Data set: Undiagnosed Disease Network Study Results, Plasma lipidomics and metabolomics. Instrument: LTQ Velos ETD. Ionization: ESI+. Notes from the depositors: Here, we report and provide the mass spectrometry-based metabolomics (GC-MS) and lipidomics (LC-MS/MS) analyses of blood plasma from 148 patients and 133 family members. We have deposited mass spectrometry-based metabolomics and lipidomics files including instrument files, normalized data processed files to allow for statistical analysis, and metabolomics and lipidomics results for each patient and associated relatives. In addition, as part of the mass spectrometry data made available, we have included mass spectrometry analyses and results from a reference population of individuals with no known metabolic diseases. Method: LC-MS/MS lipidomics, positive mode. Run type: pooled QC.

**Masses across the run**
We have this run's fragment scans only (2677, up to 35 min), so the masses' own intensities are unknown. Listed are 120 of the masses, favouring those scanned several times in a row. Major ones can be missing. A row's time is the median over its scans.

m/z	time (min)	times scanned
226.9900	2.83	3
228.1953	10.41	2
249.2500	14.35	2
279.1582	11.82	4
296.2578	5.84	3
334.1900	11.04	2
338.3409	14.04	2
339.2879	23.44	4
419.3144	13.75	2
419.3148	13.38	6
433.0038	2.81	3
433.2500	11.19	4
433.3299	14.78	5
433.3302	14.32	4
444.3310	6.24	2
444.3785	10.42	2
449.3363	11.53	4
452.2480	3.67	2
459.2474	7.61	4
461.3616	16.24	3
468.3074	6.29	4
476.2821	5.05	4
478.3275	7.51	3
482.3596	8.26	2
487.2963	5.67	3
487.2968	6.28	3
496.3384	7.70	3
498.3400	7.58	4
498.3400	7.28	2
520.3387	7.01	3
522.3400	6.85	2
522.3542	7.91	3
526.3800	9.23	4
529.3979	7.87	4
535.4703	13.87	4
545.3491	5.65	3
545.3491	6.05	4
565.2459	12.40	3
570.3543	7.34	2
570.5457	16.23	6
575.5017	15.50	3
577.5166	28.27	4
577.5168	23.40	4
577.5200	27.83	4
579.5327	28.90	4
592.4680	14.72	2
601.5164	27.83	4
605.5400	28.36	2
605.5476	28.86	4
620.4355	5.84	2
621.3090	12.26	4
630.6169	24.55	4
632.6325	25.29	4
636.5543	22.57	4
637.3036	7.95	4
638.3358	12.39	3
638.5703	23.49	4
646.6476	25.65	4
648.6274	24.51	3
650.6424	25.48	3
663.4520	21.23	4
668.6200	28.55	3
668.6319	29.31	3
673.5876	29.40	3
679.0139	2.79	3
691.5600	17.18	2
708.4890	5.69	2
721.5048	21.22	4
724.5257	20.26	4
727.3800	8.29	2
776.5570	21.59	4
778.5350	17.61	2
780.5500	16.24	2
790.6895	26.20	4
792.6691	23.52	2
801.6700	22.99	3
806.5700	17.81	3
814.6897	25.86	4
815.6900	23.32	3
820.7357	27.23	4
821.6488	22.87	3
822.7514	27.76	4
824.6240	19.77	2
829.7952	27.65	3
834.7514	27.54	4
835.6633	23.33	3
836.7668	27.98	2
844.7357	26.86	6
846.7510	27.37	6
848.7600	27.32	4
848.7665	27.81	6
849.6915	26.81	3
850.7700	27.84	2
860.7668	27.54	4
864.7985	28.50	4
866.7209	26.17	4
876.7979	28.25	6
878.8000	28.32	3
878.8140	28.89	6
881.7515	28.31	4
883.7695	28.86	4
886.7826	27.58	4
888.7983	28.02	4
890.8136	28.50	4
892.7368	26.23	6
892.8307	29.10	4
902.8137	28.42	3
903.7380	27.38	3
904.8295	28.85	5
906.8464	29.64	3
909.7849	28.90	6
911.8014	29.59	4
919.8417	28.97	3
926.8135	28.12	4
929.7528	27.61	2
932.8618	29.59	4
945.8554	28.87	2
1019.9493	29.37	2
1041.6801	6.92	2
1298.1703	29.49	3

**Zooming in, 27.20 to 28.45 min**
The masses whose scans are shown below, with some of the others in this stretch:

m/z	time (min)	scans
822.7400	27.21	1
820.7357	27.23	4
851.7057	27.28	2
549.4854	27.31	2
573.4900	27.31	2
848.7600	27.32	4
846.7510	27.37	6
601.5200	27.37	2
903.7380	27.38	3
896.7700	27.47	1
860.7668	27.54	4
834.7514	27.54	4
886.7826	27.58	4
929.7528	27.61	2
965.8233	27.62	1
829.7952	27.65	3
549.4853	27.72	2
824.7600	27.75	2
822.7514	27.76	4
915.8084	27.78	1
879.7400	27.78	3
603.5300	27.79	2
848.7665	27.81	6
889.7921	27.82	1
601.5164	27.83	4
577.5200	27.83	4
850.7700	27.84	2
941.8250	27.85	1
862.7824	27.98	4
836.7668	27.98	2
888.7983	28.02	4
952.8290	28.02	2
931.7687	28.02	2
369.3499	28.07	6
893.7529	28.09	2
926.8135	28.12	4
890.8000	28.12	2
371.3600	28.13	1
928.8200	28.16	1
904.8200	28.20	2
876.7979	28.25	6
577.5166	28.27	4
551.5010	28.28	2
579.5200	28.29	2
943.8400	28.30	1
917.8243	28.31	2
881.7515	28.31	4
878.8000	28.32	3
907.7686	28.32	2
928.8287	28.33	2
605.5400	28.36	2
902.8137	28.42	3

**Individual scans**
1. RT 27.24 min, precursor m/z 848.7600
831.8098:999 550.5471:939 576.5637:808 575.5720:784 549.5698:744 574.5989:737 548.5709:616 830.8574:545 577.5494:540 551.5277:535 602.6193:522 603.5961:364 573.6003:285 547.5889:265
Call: Best ion formula, uncertain: C53H100NO6+. What was isolated is the M+2 isotope of that ion.

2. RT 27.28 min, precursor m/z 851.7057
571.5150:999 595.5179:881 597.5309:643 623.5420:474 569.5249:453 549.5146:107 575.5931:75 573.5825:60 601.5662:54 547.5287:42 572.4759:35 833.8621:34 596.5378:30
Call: The ion is C53H96NaO6+. A better scan would help confirm this.

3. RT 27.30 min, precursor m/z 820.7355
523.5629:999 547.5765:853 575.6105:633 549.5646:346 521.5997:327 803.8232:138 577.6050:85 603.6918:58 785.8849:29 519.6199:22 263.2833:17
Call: Best ion formula, uncertain: C51H98NO6+.

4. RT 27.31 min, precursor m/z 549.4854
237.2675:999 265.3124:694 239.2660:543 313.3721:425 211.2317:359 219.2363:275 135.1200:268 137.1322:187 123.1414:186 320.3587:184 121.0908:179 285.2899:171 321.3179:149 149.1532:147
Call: The ion is C35H65O4+. A better scan would help confirm this.

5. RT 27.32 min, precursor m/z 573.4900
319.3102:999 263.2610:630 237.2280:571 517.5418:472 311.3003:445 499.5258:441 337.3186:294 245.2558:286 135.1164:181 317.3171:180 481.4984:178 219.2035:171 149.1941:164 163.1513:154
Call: Best ion formula, uncertain: C34H69O4S+. A better scan would help confirm this. Much of the strong signal is not assigned to this ion.

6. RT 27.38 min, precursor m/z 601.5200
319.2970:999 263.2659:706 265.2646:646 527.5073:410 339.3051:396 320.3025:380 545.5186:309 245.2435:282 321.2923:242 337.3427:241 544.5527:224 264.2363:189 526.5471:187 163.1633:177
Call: Best ion formula, uncertain: C39H69O4+. A better scan would help confirm this.

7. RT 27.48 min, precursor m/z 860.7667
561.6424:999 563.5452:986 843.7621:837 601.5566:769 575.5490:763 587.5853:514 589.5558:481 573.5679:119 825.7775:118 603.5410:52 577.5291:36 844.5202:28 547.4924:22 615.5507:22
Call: Best ion formula, uncertain: C54H102NO6+.

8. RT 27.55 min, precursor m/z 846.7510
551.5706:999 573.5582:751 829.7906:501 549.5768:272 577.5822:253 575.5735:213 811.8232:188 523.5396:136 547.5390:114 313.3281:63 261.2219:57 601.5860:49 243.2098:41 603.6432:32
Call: The ion is C53H100NO6+. A better scan would help confirm this. Much of the strong signal is not assigned to this ion.

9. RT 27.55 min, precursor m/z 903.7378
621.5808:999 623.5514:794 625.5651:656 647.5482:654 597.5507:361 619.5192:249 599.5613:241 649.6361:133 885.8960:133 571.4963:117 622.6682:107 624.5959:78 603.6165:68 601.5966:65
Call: Best ion formula, uncertain: C57H100NaO6+.
Peak assignments: 599.5613 = C37H75O5+

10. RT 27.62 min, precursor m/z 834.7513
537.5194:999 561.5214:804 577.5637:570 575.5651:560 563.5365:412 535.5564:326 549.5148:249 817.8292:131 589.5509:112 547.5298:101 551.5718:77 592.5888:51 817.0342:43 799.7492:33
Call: Best ion formula, uncertain: C52H100NO6+. A better scan would help confirm this.

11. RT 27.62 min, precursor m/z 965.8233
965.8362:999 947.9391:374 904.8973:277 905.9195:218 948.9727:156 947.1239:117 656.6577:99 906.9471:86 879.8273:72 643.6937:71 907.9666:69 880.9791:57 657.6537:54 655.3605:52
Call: Best ion formula, uncertain: C61H109N2O6+. This ion alone may not settle the call.

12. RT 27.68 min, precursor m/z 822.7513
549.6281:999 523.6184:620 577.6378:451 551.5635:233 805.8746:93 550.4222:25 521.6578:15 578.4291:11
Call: Best ion formula, uncertain: C51H100NO6+. A better scan would help confirm this.

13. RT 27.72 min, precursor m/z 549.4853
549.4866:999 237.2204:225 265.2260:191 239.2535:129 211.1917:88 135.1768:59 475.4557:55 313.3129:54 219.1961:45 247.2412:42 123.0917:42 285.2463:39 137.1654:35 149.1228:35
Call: The ion is C35H65O4+. A better scan would help confirm this.

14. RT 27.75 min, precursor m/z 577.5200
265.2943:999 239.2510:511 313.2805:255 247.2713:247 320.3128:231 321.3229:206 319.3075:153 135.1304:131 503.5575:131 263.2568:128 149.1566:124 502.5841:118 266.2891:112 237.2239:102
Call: The ion is C37H69O4+. A better scan would help confirm this.

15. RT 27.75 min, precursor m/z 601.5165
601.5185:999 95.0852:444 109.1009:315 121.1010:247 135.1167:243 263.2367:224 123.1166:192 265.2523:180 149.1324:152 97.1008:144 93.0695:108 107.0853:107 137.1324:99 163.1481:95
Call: Ion C39H69O4+, likely [M+H-H2O]+ of C39H70O5; structure open. Confidence 0.85.
Peak assignments: 93.0695 = C7H9+ | 95.0852 = C7H11+ | 97.1008 = C7H13+ | 107.0853 = C8H11+ | 109.1009 = C8H13+ | 121.1010 = C9H13+ | 123.1166 = C9H15+ | 135.1167 = C10H15+ | 137.1324 = C10H17+ | 149.1324 = C11H17+ | 163.1481 = C12H19+ | 263.2367 = C18H31O+ | 265.2523 = C18H33O+ | 601.5185 = C39H69O4+ precursor

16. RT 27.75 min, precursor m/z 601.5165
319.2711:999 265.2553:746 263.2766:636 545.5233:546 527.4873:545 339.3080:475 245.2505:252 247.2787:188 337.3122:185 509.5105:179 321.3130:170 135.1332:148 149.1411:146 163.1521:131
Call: Best ion formula, uncertain: C39H69O4+. A better scan would help confirm this. Much of the strong signal is not assigned to this ion.

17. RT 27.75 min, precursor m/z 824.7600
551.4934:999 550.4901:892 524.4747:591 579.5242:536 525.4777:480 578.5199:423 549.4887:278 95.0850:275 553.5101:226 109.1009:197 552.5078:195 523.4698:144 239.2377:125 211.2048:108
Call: Best ion formula, uncertain: C51H100NO6+. What was isolated is the M+2 isotope of that ion.

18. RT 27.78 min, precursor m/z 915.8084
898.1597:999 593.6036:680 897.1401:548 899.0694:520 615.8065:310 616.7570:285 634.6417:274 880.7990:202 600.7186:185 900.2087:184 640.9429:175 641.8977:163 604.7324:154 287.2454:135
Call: Best ion formula, uncertain: C57H107N2O6+. This ion alone may not settle the call.

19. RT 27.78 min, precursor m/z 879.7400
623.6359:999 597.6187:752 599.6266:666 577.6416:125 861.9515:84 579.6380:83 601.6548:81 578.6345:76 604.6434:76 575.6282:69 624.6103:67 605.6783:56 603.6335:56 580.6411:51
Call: The ion is C55H100NaO6+. A better scan would help confirm this.

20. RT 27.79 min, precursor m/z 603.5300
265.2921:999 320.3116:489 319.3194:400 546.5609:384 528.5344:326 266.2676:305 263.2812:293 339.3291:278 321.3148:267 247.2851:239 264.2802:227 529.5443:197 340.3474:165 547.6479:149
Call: Best ion formula, uncertain: C39H71O4+. A better scan would help confirm this.

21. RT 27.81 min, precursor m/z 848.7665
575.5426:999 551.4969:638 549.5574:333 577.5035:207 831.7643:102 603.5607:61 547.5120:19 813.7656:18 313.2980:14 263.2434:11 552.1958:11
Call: The ion is C53H102NO6+. A better scan would help confirm this.

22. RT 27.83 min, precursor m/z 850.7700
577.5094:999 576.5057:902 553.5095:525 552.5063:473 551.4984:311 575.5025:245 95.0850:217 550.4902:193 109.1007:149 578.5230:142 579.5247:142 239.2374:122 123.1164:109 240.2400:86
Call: Best ion formula, uncertain: C53H102NO6+. What was isolated is the M+2 isotope of that ion.

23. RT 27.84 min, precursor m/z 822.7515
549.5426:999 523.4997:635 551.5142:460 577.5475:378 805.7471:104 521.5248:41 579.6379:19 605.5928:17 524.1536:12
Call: Best ion formula, uncertain: C51H100NO6+. A better scan would help confirm this.

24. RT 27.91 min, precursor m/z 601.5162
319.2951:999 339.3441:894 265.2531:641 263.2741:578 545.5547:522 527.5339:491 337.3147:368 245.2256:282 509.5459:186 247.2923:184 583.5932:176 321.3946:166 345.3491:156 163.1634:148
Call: Best ion formula, uncertain: C39H69O4+.

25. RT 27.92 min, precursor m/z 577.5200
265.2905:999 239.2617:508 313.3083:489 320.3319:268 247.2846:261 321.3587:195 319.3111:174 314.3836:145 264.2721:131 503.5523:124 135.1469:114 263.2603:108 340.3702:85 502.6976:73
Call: The ion is C37H69O4+. A better scan would help confirm this.

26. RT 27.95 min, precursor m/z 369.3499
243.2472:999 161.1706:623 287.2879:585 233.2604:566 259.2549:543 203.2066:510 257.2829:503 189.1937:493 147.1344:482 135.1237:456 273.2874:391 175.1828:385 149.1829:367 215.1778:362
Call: The ion is C27H45+. A better scan would help confirm this. Much of the strong signal is not assigned to this ion.

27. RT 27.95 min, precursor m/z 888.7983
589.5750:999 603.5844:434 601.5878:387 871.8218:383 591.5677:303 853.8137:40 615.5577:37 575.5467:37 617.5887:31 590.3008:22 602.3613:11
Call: Best ion formula, uncertain: C56H106NO6+. Confidence 0.79.
Peak assignments: 591.5677 = C39H75O3+ | 601.5878 = C41H77O2+

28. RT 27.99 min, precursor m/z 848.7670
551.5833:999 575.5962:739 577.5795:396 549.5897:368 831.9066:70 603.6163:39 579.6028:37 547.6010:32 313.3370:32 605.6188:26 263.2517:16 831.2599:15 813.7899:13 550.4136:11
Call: Best ion formula, uncertain: C53H102NO6+. A better scan would help confirm this.

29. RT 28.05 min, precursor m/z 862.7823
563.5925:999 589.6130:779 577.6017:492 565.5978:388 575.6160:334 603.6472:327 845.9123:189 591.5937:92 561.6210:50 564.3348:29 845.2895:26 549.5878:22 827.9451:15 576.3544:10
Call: The ion is C54H104NO6+. A better scan would help confirm this.

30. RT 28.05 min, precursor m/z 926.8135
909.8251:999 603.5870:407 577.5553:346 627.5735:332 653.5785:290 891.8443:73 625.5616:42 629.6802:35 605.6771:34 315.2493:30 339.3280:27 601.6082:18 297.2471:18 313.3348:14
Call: Best ion formula, uncertain: C59H108NO6+.

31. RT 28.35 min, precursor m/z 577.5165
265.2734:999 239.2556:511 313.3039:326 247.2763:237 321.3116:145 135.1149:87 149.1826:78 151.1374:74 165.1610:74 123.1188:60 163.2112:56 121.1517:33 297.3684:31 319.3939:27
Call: The ion is C37H69O4+. A better scan would help confirm this.

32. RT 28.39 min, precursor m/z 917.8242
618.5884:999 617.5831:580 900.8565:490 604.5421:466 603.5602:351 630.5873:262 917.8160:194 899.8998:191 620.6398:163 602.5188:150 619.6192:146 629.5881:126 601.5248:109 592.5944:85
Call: Best ion formula, uncertain: C57H109N2O6+. This ion alone may not settle the call. Confidence 0.79.
Peak assignments: 603.5602 = C39H73NO3+• | 604.5421 = C39H72O4+• | 629.5881 = C42H77O3+ | 917.8160 = C57H109N2O6+ precursor

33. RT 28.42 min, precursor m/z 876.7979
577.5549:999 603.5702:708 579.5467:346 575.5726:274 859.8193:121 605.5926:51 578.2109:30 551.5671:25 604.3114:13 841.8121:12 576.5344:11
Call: Best ion formula, uncertain: C55H106NO6+.
Peak assignments: 575.5726 = C39H75O2+ | 577.5549 = C38H73O3+ | 603.5702 = C40H75O3+

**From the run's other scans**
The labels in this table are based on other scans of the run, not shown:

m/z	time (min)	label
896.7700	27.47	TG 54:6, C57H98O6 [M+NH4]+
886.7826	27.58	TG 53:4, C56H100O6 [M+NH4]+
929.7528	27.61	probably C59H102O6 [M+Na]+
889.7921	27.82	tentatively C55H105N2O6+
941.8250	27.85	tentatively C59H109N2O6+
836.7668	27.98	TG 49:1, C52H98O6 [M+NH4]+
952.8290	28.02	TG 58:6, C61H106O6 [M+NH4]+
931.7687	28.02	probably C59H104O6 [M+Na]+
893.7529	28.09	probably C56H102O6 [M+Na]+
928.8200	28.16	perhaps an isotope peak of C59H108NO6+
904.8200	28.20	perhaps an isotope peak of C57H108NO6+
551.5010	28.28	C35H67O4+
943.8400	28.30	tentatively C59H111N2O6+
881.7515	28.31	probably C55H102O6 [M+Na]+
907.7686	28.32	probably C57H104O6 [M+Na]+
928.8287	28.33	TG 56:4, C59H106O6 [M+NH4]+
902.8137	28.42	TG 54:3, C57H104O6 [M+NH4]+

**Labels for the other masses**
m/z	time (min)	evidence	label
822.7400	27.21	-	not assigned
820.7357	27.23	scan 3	tentatively C51H98NO6+
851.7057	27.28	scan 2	probably C53H96NaO6+
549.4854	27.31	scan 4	probably C35H65O4+
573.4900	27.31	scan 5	tentatively C34H69O4S+ (the spectrum may be mixed)
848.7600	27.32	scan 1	perhaps an isotope peak of C53H100NO6+
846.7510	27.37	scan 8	probably C53H100NO6+ (the spectrum may be mixed)
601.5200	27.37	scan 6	tentatively C39H69O4+
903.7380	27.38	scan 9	tentatively C57H100NaO6+
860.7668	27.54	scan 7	tentatively C54H102NO6+
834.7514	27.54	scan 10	tentatively C52H100NO6+
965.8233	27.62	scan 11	tentatively C61H109N2O6+
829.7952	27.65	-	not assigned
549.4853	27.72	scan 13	probably C35H65O4+
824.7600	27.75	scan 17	perhaps an isotope peak of C51H100NO6+
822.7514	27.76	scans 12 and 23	tentatively C51H100NO6+
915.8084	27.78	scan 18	tentatively C57H107N2O6+
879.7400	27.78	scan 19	probably C55H100NaO6+
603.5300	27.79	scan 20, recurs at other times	tentatively C39H71O4+ (perhaps background, or a peak's tail)
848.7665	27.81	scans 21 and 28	probably C53H102NO6+
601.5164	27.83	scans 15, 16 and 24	probably C39H70O5 [M+H-H2O]+
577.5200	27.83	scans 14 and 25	probably C37H69O4+
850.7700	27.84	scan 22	perhaps an isotope peak of C53H102NO6+
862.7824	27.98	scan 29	probably C54H104NO6+
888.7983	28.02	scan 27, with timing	probably [M+NH4]+ of the molecule that gives 893.7529 (C56H102O6)
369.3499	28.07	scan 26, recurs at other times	probably C27H45+ (the spectrum may be mixed) (perhaps background, or a peak's tail)
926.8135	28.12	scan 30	tentatively C59H108NO6+
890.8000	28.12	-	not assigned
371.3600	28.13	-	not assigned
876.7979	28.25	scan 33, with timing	probably [M+NH4]+ of the molecule that gives 881.7515 (C55H102O6)
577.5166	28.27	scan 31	probably C37H69O4+
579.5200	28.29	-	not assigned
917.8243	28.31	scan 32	tentatively C57H109N2O6+
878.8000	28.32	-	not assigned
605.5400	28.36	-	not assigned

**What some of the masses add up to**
- At 28.09 min, 2 masses probably come from one molecule, C56H102O6: 893.7529 [M+Na]+ and 888.7983 [M+NH4]+.
- At 28.31 min, 2 masses probably come from one molecule, C55H102O6: 881.7515 [M+Na]+ and 876.7979 [M+NH4]+.